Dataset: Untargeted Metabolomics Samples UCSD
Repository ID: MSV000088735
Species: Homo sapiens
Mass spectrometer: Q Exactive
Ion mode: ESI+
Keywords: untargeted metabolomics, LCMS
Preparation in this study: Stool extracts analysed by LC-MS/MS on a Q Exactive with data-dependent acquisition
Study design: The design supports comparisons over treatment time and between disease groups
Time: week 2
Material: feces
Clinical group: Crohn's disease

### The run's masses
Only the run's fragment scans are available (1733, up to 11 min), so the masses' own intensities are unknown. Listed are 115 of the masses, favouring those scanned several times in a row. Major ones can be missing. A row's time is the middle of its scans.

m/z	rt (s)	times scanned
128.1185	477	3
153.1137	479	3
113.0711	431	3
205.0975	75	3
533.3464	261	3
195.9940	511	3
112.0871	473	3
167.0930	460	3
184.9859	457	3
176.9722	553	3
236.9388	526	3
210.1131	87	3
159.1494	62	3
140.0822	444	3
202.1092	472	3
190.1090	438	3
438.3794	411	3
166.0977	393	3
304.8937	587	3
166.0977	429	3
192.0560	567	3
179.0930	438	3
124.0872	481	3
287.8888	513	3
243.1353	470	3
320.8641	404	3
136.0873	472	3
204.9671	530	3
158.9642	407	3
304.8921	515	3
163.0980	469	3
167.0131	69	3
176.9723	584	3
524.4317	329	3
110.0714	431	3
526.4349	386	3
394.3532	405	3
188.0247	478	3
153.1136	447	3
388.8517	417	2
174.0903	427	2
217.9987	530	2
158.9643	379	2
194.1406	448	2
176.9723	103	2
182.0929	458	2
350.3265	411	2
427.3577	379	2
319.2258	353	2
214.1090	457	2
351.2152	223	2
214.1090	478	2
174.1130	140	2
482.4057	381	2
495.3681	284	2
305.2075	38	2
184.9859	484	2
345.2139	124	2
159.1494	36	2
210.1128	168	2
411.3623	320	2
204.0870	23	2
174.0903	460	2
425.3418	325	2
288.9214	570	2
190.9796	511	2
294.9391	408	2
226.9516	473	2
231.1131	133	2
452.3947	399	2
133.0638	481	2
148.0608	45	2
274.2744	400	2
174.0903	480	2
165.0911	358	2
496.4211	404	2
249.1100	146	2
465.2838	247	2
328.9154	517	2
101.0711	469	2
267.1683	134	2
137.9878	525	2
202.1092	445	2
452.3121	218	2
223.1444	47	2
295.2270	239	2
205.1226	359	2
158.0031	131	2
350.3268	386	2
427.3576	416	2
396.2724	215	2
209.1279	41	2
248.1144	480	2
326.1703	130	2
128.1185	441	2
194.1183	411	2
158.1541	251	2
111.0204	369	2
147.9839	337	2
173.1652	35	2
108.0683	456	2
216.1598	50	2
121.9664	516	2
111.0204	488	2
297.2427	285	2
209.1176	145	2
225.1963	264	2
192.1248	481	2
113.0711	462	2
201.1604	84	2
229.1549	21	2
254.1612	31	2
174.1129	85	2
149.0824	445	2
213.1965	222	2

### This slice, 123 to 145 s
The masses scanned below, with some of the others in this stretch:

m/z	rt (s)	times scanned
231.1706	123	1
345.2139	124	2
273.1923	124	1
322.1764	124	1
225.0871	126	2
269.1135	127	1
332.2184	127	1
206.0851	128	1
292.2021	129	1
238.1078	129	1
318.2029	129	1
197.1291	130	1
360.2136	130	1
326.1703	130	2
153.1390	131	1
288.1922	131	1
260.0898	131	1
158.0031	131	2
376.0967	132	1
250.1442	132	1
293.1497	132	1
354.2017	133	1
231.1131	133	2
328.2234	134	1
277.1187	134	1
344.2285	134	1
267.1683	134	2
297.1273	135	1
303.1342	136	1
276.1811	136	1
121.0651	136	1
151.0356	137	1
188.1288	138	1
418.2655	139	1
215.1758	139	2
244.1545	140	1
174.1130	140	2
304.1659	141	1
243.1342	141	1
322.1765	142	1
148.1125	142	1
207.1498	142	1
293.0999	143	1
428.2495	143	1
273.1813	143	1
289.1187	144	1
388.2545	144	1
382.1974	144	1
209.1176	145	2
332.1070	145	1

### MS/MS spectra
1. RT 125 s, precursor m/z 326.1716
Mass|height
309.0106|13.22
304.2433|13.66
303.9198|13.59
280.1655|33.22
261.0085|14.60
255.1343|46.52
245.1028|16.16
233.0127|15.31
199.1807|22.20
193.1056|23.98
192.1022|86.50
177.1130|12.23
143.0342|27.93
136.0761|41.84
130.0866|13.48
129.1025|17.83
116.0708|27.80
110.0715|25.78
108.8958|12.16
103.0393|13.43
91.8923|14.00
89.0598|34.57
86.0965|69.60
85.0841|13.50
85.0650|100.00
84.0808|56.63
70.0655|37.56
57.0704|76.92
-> Best ion formula, uncertain: C15H24N3O5+.
Peak formulas, by exact mass:
  57.0704: C4H9+
  70.0655: C4H8N+
  84.0808: C5H10N+
  85.0650: C5H9O+
  86.0965: C5H12N+
  89.0598: C4H9O2+
  103.0393: C4H7O3+
  110.0715: C5H8N3+
  116.0708: C5H10NO2+
  129.1025: C6H13N2O+ loss of C9H11NO4
  130.0866: C6H12NO2+ loss of C9H12N2O3
  136.0761: C8H10NO+ loss of C7H14N2O4
  143.0342: C6H7O4+ loss of C9H17N3O
  177.1130: C8H17O4+ loss of C7H7N3O
  192.1022: C11H14NO2+ loss of C4H10N2O3
  255.1343: C12H19N2O4+ loss of C3H5NO
  280.1655: C14H22N3O3+ loss of CH2O2

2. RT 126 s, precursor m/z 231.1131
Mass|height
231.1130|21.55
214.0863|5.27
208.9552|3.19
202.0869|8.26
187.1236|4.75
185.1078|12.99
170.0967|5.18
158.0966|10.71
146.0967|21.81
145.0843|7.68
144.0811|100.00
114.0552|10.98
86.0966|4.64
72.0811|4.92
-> Likely formula C13H14N2O2 ([M+H]+, ion C13H15N2O2+).
Peak formulas, by exact mass:
  72.0811: C4H10N+ loss of C9H5NO2
  114.0552: C5H8NO2+ loss of C8H7N
  144.0811: C10H10N+ loss of C3H5NO2
  146.0967: C10H12N+ loss of C3H3NO2
  158.0966: C11H12N+ loss of C2H3NO2
  170.0967: C12H12N+ loss of CH3NO2
  185.1078: C12H13N2+ loss of CH2O2
  187.1236: C12H15N2+ loss of CO2
  202.0869: C12H12NO2+ loss of CH3N
  214.0863: C13H12NO2+ loss of NH3
  231.1130: C13H15N2O2+ precursor
Ranked candidates for C13H14N2O2 [M+H]+:
  0.08 CC1(C(=O)O)NCCc2c1[nH]c1ccccc21
  0.05 CN1Cc2[nH]c3ccccc3c2CC1C(=O)O
  0.05 Tetrahydroharman-3-carboxylic acid, CC1NC(C(=O)O)Cc2c1[nH]c1ccccc21
  0.82 none of these

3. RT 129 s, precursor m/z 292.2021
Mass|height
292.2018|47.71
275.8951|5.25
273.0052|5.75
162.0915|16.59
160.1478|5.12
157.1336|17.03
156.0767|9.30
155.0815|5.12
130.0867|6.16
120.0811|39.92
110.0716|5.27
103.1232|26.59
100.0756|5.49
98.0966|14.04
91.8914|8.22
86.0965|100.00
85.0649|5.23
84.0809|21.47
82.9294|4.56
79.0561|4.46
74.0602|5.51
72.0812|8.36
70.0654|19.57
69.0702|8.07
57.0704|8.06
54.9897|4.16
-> Likely formula C16H25N3O2 ([M+H]+, ion C16H26N3O2+). Likely class: Carboxylic acids and derivatives.
Peak formulas, by exact mass:
  57.0704: C4H9+
  69.0702: C5H9+
  70.0654: C4H8N+
  72.0812: C4H10N+
  74.0602: C3H8NO+
  84.0809: C5H10N+
  85.0649: C5H9O+
  86.0965: C5H12N+
  98.0966: C6H12N+ loss of C10H14N2O2
  100.0756: C5H10NO+ loss of C11H16N2O
  103.1232: C5H15N2+ loss of C11H11NO2
  110.0716: C5H8N3+ loss of C11H18O2
  120.0811: C8H10N+ loss of C8H16N2O2
  130.0867: C6H12NO2+ loss of C10H14N2
  155.0815: C7H11N2O2+ loss of C9H15N
  156.0767: C6H10N3O2+ loss of C10H16
  157.1336: C8H17N2O+ loss of C8H9NO
  162.0915: C10H12NO+ loss of C6H14N2O
  292.2018: C16H26N3O2+ precursor
Ranked candidates for C16H25N3O2 [M+H]+:
  0.22 CC(=O)NC(Cc1ccccc1)C(=O)NCCCCCN (in silico)
  0.78 none of these

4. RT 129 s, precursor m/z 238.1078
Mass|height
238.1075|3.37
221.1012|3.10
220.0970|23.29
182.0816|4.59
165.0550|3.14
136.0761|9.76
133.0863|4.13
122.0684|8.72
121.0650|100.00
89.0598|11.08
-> [M+H]+ of C12H15NO4, probably 4-[2-(4-hydroxyphenyl)ethylamino]-4-oxobutanoic acid, O=C(O)CCC(=O)NCCc1ccc(O)cc1. Likely class: Phenols.
Peak formulas, by exact mass:
  89.0598: C4H9O2+ loss of C8H7NO2
  121.0650: C8H9O+ (*CCc1ccc(O)cc1)
  133.0863: C6H13O3+ loss of C6H3NO
  136.0761: C8H10NO+ (*NCCc1ccc(O)cc1)
  182.0816: C9H12NO3+ loss of C3H4O
  220.0970: C12H14NO3+ loss of H2O
  238.1075: C12H16NO4+ precursor
Ranked candidates for C12H15NO4 [M+H]+:
  0.75 4-[2-(4-hydroxyphenyl)ethylamino]-4-oxobutanoic acid, O=C(O)CCC(=O)NCCc1ccc(O)cc1
  0.25 none of these

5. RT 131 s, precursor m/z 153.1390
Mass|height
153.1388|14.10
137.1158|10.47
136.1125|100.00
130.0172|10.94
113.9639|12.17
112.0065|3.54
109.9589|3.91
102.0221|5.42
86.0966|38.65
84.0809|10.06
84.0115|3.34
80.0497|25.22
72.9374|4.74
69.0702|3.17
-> Ion formula C9H17N2+; adduct and structure open.
Peak formulas, by exact mass:
  80.0497: C5H6N+ loss of C4H11N
  84.0809: C5H10N+ loss of C4H7N
  86.0966: C5H12N+ loss of C4H5N
  136.1125: C9H14N+ loss of NH3
  153.1388: C9H17N2+ precursor

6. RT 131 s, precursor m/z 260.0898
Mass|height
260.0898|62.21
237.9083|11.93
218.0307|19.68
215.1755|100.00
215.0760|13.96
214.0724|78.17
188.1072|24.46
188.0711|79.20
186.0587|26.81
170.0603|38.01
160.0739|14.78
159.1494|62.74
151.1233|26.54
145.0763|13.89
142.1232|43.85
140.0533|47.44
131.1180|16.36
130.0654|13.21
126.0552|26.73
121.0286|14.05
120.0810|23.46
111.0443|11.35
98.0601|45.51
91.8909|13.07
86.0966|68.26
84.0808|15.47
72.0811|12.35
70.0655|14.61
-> Comes out with scan 4, and the two masses fit one molecule, C12H15NO4, as [M+H]+ there and [M+Na]+ here. The ion is then C12H15NNaO4+.

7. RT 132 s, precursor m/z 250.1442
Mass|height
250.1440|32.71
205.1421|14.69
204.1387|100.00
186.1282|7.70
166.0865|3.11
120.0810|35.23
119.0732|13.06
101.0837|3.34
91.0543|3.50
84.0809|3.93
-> Ion formula C14H20NO3+; adduct and structure open. Likely class: Carboxylic acids and derivatives.
Peak formulas, by exact mass:
  119.0732: C8H9N+•
  120.0810: C8H10N+ loss of C6H10O3
  186.1282: C13H16N+ loss of CH2O2 + H2O
  204.1387: C13H18NO+ loss of CH2O2
  250.1440: C14H20NO3+ precursor

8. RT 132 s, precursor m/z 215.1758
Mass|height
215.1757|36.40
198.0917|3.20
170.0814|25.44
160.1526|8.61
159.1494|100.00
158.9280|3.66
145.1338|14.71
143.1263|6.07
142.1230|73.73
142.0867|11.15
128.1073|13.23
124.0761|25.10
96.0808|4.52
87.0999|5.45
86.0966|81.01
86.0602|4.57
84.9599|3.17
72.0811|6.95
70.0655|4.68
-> Ion formula C11H23N2O2+; adduct and structure open. Likely class: Carboxylic acids and derivatives.
Peak formulas, by exact mass:
  70.0655: C4H8N+ loss of C7H15NO2
  72.0811: C4H10N+ loss of C7H13NO2
  86.0602: C4H8NO+ loss of C7H15NO
  86.0966: C5H12N+ loss of C6H11NO2
  96.0808: C6H10N+ loss of C5H13NO2
  128.1073: C7H14NO+ loss of C4H9NO
  142.0867: C7H12NO2+ loss of C4H11N
  142.1230: C8H16NO+ loss of C3H7NO
  145.1338: C7H17N2O+ loss of C4H6O
  159.1494: C8H19N2O+ loss of C3H4O
  215.1757: C11H23N2O2+ precursor

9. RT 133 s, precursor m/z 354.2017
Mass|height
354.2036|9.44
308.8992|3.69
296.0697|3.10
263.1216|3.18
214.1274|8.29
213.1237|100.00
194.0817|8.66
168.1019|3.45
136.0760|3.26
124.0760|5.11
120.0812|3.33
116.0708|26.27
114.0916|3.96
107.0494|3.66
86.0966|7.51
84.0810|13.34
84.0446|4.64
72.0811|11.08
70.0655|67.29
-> Likely formula C17H27N3O5 ([M+H]+, ion C17H28N3O5+).
Peak formulas, by exact mass:
  70.0655: C4H8N+
  72.0811: C4H10N+
  84.0446: C4H6NO+
  84.0810: C5H10N+
  86.0966: C5H12N+
  116.0708: C5H10NO2+
  124.0760: C7H10NO+
  194.0817: C10H12NO3+ loss of C7H16N2O2
  213.1237: C10H17N2O3+ loss of C7H11NO2
  354.2036: C17H28N3O5+ precursor
Ranked candidates for C17H27N3O5 [M+H]+:
  0.17 CC(=O)NC(C(=O)N1CCCC1C(=O)N1CCCC1C(=O)O)C(C)C (in silico)
  0.03 CCCC(NC(C)=O)C(=O)N1CCCC1C(=O)N1CCCC1C(=O)O (in silico)
  0.80 none of these

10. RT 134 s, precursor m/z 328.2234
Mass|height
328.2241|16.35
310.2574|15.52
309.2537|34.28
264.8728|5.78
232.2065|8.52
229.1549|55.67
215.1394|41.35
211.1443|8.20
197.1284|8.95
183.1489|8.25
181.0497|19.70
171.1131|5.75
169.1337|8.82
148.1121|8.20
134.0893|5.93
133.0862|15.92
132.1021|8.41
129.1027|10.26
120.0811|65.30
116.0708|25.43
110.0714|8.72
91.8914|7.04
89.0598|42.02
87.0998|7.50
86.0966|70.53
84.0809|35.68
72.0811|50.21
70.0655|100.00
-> Likely formula C16H29N3O4 ([M+H]+, ion C16H30N3O4+).
Peak formulas, by exact mass:
  70.0655: C4H8N+
  72.0811: C4H10N+
  84.0809: C5H10N+
  86.0966: C5H12N+
  110.0714: C5H8N3+
  116.0708: C5H10NO2+
  120.0811: C8H10N+
  129.1027: C6H13N2O+ loss of C10H17NO3
  132.1021: C6H14NO2+ loss of C10H16N2O2
  148.1121: C10H14N+ loss of C6H16N2O4
  169.1337: C9H17N2O+ loss of C7H13NO3
  171.1131: C8H15N2O2+ loss of C8H15NO2
  183.1489: C10H19N2O+ loss of C6H11NO3
  197.1284: C10H17N2O2+ loss of C6H13NO2
  211.1443: C11H19N2O2+ loss of C5H11NO2
  215.1394: C10H19N2O3+ loss of C6H11NO
  229.1549: C11H21N2O3+ loss of C5H9NO
  328.2241: C16H30N3O4+ precursor

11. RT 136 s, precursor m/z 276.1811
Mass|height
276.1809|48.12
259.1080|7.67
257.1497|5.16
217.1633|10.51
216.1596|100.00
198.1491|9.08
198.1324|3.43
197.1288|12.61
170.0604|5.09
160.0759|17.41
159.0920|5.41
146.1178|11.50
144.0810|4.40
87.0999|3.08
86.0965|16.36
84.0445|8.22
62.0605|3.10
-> Likely formula C13H25NO5 ([M+H]+, ion C13H26NO5+).
Peak formulas, by exact mass:
  84.0445: C4H6NO+ loss of C9H20O4
  86.0965: C5H12N+ loss of C8H14O5
  144.0810: C10H10N+
  146.1178: C7H16NO2+ loss of C6H10O3
  160.0759: C10H10NO+
  198.1491: C11H20NO2+ loss of C2H6O3
  216.1596: C11H22NO3+ loss of C2H4O2
  276.1809: C13H26NO5+ precursor

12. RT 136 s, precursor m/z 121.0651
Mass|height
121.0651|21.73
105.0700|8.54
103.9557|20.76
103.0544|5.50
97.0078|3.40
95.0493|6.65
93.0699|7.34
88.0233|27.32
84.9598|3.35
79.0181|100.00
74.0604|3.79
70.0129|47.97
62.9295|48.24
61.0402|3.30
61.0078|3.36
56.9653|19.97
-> Ion formula C8H9O+; adduct and structure open. Possibly formed in the source. Some main peaks are unassigned, so the spectrum may be mixed.

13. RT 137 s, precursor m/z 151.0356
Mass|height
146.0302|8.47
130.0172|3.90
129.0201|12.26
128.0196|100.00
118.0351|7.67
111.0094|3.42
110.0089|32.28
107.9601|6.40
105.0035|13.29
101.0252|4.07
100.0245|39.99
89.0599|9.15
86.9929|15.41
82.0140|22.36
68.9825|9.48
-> Probably not a sample metabolite as such: magnesium adduct ion, MgC5H7N2O2+.

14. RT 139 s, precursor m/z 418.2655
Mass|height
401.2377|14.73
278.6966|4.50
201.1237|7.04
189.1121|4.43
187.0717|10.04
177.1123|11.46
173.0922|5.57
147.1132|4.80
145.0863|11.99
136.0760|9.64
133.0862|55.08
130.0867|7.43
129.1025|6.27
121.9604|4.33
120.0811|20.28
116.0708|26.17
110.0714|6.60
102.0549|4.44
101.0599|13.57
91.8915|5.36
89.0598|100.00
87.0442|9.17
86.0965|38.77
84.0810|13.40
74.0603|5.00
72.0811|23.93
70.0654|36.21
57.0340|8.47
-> Ion formula C17H40NO10+; adduct and structure open.
Peak formulas, by exact mass:
  57.0340: C3H5O+
  87.0442: C4H7O2+
  89.0598: C4H9O2+
  101.0599: C5H9O2+
  133.0862: C6H13O3+
  145.0863: C7H13O3+
  177.1123: C8H17O4+
  189.1121: C9H17O4+
  401.2377: C17H37O10+ loss of NH3

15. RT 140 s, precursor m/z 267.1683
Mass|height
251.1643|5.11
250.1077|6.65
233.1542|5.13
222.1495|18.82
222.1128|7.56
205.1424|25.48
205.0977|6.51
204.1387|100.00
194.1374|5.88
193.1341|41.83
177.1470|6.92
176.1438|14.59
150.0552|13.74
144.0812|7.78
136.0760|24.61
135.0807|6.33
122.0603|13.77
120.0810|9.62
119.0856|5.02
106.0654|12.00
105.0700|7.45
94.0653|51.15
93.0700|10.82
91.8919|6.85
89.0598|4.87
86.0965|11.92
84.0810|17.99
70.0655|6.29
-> Likely formula C12H24N2O3 ([M+Na]+, ion C12H24N2NaO3+). Likely class: Carboxylic acids and derivatives. This scan alone may not settle the call.
Peak formulas, by exact mass:
  70.0655: C4H8N+ loss of C8H16NNaO3
  84.0810: C5H10N+ loss of C7H14NNaO3
  86.0965: C5H12N+ loss of C7H12NNaO3
  93.0700: C7H9+
  94.0653: C6H8N+
  105.0700: C8H9+
  106.0654: C7H8N+
  119.0856: C9H11+
  120.0810: C8H10N+
  122.0603: C7H8NO+
  135.0807: C9H11O+
  136.0760: C8H10NO+
  144.0812: C10H10N+
  176.1438: C12H18N+
  193.1341: C11H17N2O+
Ranked candidates for C12H24N2O3 [M+Na]+:
  0.11 Leucylleucine, CC(C)CC(N)C(=O)NC(CC(C)C)C(=O)O
  0.08 H-Ile-Leu-OH, CCC(C)C(N)C(=O)NC(CC(C)C)C(=O)O
  0.05 Isoleucylisoleucine, CCC(C)C(N)C(=O)NC(C(=O)O)C(C)CC
  0.03 H-Leu-Ile-OH, CCC(C)C(NC(=O)C(N)CC(C)C)C(=O)O
  0.73 none of these

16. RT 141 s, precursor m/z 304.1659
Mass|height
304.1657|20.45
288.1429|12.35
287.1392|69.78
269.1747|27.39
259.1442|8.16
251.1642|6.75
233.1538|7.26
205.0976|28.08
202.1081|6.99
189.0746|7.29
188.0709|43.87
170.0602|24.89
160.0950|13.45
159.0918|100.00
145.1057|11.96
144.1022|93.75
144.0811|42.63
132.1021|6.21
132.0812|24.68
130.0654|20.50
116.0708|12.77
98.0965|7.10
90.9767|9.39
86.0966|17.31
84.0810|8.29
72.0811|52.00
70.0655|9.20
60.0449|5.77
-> [M+H]+ of C16H21N3O3; probably Val-trp, CC(C)C(N)C(=O)NC(Cc1c[nH]c2ccccc12)C(=O)O or a near isomer. Likely class: Carboxylic acids and derivatives.
Peak formulas, by exact mass:
  60.0449: C2H6NO+
  70.0655: C4H8N+
  72.0811: C4H10N+
  84.0810: C5H10N+
  86.0966: C5H12N+
  98.0965: C6H12N+
  116.0708: C5H10NO2+ loss of C11H12N2O
  130.0654: C9H8N+ loss of C7H14N2O3
  132.0812: C9H10N+ loss of C7H12N2O3
  132.1021: C6H14NO2+ loss of C10H8N2O
  144.0811: C10H10N+ loss of C6H12N2O3
  144.1022: C7H14NO2+ loss of C9H8N2O
  159.0918: C10H11N2+ loss of C6H11NO3
  170.0602: C11H8NO+ loss of C5H14N2O2
  188.0709: C11H10NO2+ loss of C5H12N2O
  205.0976: C11H13N2O2+ loss of C5H9NO
  233.1538: C15H21O2+ loss of CHN3O
  259.1442: C15H19N2O2+ loss of CH3NO
  287.1392: C16H19N2O3+ loss of NH3
  304.1657: C16H22N3O3+ precursor

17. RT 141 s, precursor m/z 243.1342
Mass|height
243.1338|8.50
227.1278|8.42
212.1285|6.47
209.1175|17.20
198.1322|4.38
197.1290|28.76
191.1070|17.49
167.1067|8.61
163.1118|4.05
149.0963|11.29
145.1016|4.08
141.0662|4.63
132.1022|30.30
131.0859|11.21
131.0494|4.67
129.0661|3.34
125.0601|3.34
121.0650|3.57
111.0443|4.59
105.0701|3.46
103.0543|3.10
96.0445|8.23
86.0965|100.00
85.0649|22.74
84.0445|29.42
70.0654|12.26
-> Likely formula C11H18N2O4 ([M+H]+, ion C11H19N2O4+).
Peak formulas, by exact mass:
  70.0654: C4H8N+ loss of C7H11NO4
  84.0445: C4H6NO+ loss of C7H13NO3
  85.0649: C5H9O+ loss of C6H10N2O3
  86.0965: C5H12N+ loss of C6H7NO4
  96.0445: C5H6NO+ loss of C6H13NO3
  111.0443: C6H7O2+ loss of C5H12N2O2
  131.0494: C9H7O+
  131.0859: C10H11+
  132.1022: C6H14NO2+ loss of C5H5NO2
  141.0662: C6H9N2O2+ loss of C5H10O2
  149.0963: C10H13O+ loss of CH6N2O3
  167.1067: C10H15O2+ loss of CH4N2O2
  197.1290: C10H17N2O2+ loss of CH2O2
  243.1338: C11H19N2O4+ precursor

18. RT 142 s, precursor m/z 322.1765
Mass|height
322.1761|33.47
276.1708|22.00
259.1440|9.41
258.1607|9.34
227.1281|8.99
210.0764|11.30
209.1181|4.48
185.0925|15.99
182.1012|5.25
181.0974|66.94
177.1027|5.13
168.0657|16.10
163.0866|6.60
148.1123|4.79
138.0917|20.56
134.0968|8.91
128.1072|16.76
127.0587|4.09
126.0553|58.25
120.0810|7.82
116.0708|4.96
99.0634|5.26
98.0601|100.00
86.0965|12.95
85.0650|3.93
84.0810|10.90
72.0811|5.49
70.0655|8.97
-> Ion formula C16H24N3O4+; adduct and structure open.
Peak formulas, by exact mass:
  70.0655: C4H8N+
  72.0811: C4H10N+
  84.0810: C5H10N+
  86.0965: C5H12N+
  98.0601: C5H8NO+
  116.0708: C5H10NO2+
  120.0810: C8H10N+
  126.0553: C6H8NO2+ loss of C10H16N2O2
  128.1072: C7H14NO+ loss of C9H10N2O3
  134.0968: C9H12N+ loss of C7H12N2O4
  138.0917: C8H12NO+ loss of C8H12N2O3
  148.1123: C10H14N+ loss of C6H10N2O4
  163.0866: C9H11N2O+ loss of C7H13NO3
  168.0657: C8H10NO3+ loss of C8H14N2O
  177.1027: C10H13N2O+ loss of C6H11NO3
  181.0974: C9H13N2O2+ loss of C7H11NO2
  185.0925: C8H13N2O3+ loss of C8H11NO
  209.1181: C12H17O3+ loss of C4H7N3O
  210.0764: C10H12NO4+ loss of C6H12N2
  227.1281: C12H19O4+ loss of C4H5N3
  258.1607: C15H20N3O+ loss of CH2O2 + H2O
  259.1440: C15H19N2O2+ loss of CH5NO2
  276.1708: C15H22N3O2+ loss of CH2O2
  322.1761: C16H24N3O4+ precursor

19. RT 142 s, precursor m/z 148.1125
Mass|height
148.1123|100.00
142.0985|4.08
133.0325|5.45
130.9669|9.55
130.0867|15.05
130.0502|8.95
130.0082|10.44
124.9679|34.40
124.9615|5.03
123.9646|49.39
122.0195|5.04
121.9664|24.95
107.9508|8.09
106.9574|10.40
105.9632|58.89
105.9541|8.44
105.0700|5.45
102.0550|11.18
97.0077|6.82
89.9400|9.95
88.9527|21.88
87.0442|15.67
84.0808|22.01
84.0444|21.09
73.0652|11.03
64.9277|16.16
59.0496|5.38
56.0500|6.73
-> Best ion formula, uncertain: C10H14N+. Possibly formed in the source. Some main peaks are unassigned, so the spectrum may be mixed.

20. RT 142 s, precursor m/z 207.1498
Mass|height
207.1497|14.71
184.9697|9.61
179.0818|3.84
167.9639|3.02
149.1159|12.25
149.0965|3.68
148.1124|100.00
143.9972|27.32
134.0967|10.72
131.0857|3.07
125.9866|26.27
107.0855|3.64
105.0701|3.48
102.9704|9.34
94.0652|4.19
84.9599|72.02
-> By mass alone: 148.1124 C10H14N+, 134.0967 C9H12N+.

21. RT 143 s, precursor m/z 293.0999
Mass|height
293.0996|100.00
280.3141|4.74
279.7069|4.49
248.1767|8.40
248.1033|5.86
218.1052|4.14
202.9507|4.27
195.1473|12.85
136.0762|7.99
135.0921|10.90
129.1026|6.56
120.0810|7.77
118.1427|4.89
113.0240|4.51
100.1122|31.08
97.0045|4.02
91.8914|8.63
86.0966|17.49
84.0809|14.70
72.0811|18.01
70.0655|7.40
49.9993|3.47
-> By mass alone: 136.0762 C8H10NO+, 135.0921 C8H11N2+, 129.1026 C6H13N2O+, 120.0810 C8H10N+, 113.0240 C5H5O3+, 100.1122 C6H14N+, 86.0966 C5H12N+, 84.0809 C5H10N+, 72.0811 C4H10N+, 70.0655 C4H8N+.

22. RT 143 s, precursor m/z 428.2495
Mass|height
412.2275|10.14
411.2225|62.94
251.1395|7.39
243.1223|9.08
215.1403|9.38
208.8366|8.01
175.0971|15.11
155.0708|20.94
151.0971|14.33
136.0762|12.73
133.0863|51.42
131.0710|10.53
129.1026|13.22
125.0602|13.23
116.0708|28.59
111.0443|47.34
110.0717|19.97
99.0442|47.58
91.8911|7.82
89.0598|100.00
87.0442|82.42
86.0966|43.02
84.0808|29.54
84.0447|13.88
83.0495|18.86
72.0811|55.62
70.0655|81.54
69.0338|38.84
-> Ion formula C18H38NO10+; adduct and structure open.
Peak formulas, by exact mass:
  69.0338: C4H5O+
  83.0495: C5H7O+
  87.0442: C4H7O2+
  89.0598: C4H9O2+
  99.0442: C5H7O2+
  111.0443: C6H7O2+
  125.0602: C7H9O2+
  131.0710: C6H11O3+
  133.0863: C6H13O3+
  151.0971: C6H15O4+
  155.0708: C8H11O3+
  175.0971: C8H15O4+
  411.2225: C18H35O10+ loss of NH3

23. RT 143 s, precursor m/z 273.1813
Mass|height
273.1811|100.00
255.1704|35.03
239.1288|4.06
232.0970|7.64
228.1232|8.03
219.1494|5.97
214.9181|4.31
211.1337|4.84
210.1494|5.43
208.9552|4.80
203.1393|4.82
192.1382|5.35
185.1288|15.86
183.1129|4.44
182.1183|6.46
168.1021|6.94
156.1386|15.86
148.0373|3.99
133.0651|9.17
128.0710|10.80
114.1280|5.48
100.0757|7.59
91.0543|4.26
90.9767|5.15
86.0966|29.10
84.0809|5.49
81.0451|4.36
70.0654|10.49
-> Likely formula C13H24N2O4 ([M+H]+, ion C13H25N2O4+).
Peak formulas, by exact mass:
  70.0654: C4H8N+
  81.0451: C4H5N2+ loss of C9H20O4
  84.0809: C5H10N+ loss of C8H15NO4
  86.0966: C5H12N+ loss of C8H13NO4
  91.0543: C7H7+
  100.0757: C5H10NO+ loss of C8H15NO3
  114.1280: C7H16N+ loss of C6H9NO4
  128.0710: C6H10NO2+ loss of C7H15NO2
  133.0651: C9H9O+
  156.1386: C9H18NO+ loss of C4H7NO3
  168.1021: C9H14NO2+ loss of C4H11NO2
  182.1183: C10H16NO2+ loss of C3H9NO2
  183.1129: C9H15N2O2+ loss of C4H10O2
  185.1288: C9H17N2O2+ loss of C4H8O2
  192.1382: C12H18NO+
  203.1393: C9H19N2O3+ loss of C4H6O
  210.1494: C12H20NO2+ loss of CH5NO2
  211.1337: C12H19O3+ loss of CH6N2O
  219.1494: C13H19N2O+ loss of 3 H2O
  228.1232: C11H18NO4+ loss of C2H7N
  255.1704: C13H23N2O3+ loss of H2O
  273.1811: C13H25N2O4+ precursor

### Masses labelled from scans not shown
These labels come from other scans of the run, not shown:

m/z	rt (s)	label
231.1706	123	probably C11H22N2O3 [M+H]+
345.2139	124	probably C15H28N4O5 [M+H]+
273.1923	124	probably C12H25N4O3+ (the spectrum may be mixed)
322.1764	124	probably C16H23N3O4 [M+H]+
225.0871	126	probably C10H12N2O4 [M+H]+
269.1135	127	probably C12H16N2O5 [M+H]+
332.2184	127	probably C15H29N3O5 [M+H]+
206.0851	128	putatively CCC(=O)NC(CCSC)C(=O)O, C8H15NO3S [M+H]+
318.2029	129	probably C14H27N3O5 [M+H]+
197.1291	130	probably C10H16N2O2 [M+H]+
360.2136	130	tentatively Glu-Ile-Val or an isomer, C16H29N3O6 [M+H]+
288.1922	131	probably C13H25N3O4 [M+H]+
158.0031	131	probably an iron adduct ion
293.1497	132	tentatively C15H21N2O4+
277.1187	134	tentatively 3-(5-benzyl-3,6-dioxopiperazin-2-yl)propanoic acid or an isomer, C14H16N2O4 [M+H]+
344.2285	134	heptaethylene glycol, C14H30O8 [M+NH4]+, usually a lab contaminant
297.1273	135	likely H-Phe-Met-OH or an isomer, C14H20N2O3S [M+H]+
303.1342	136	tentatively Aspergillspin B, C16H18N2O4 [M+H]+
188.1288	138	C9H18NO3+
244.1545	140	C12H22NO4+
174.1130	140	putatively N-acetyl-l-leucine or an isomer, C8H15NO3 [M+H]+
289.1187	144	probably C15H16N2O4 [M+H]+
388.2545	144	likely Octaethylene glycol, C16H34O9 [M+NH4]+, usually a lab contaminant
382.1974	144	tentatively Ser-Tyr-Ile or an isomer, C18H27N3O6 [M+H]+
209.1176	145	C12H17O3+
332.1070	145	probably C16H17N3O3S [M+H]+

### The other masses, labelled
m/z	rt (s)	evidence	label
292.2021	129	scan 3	probably C16H25N3O2 [M+H]+
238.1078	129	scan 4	likely 4-[2-(4-hydroxyphenyl)ethylamino]-4-oxobutanoic acid, C12H15NO4 [M+H]+
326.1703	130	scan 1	tentatively C15H24N3O5+
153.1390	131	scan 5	C9H17N2+
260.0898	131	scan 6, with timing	probably [M+Na]+ of the molecule that gives 238.1078 (C12H15NO4)
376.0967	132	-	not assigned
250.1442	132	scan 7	C14H20NO3+
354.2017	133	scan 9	probably C17H27N3O5 [M+H]+
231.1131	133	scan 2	probably C13H14N2O2 [M+H]+
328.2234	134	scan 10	probably C16H29N3O4 [M+H]+
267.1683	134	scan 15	probably C12H24N2O3 [M+Na]+
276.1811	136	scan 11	probably C13H25NO5 [M+H]+
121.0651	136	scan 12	probably C8H9O+ (the spectrum may be mixed)
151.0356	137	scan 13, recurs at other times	probably a magnesium adduct ion (perhaps background, or a peak's tail)
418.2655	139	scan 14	C17H40NO10+
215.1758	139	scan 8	C11H23N2O2+
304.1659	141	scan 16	likely Val-trp or an isomer, C16H21N3O3 [M+H]+
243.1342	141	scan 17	probably C11H18N2O4 [M+H]+
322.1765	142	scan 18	C16H24N3O4+
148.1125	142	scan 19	tentatively C10H14N+ (the spectrum may be mixed)
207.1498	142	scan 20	not assigned
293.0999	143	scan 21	not assigned
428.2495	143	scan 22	C18H38NO10+, in a PEG-type series, so probably a contaminant
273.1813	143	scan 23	probably C13H24N2O4 [M+H]+

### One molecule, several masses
- At 129 s, 2 masses probably come from one molecule, likely 4-[2-(4-hydroxyphenyl)ethylamino]-4-oxobutanoic acid (C12H15NO4): 238.1078 [M+H]+ and 260.0898 [M+Na]+.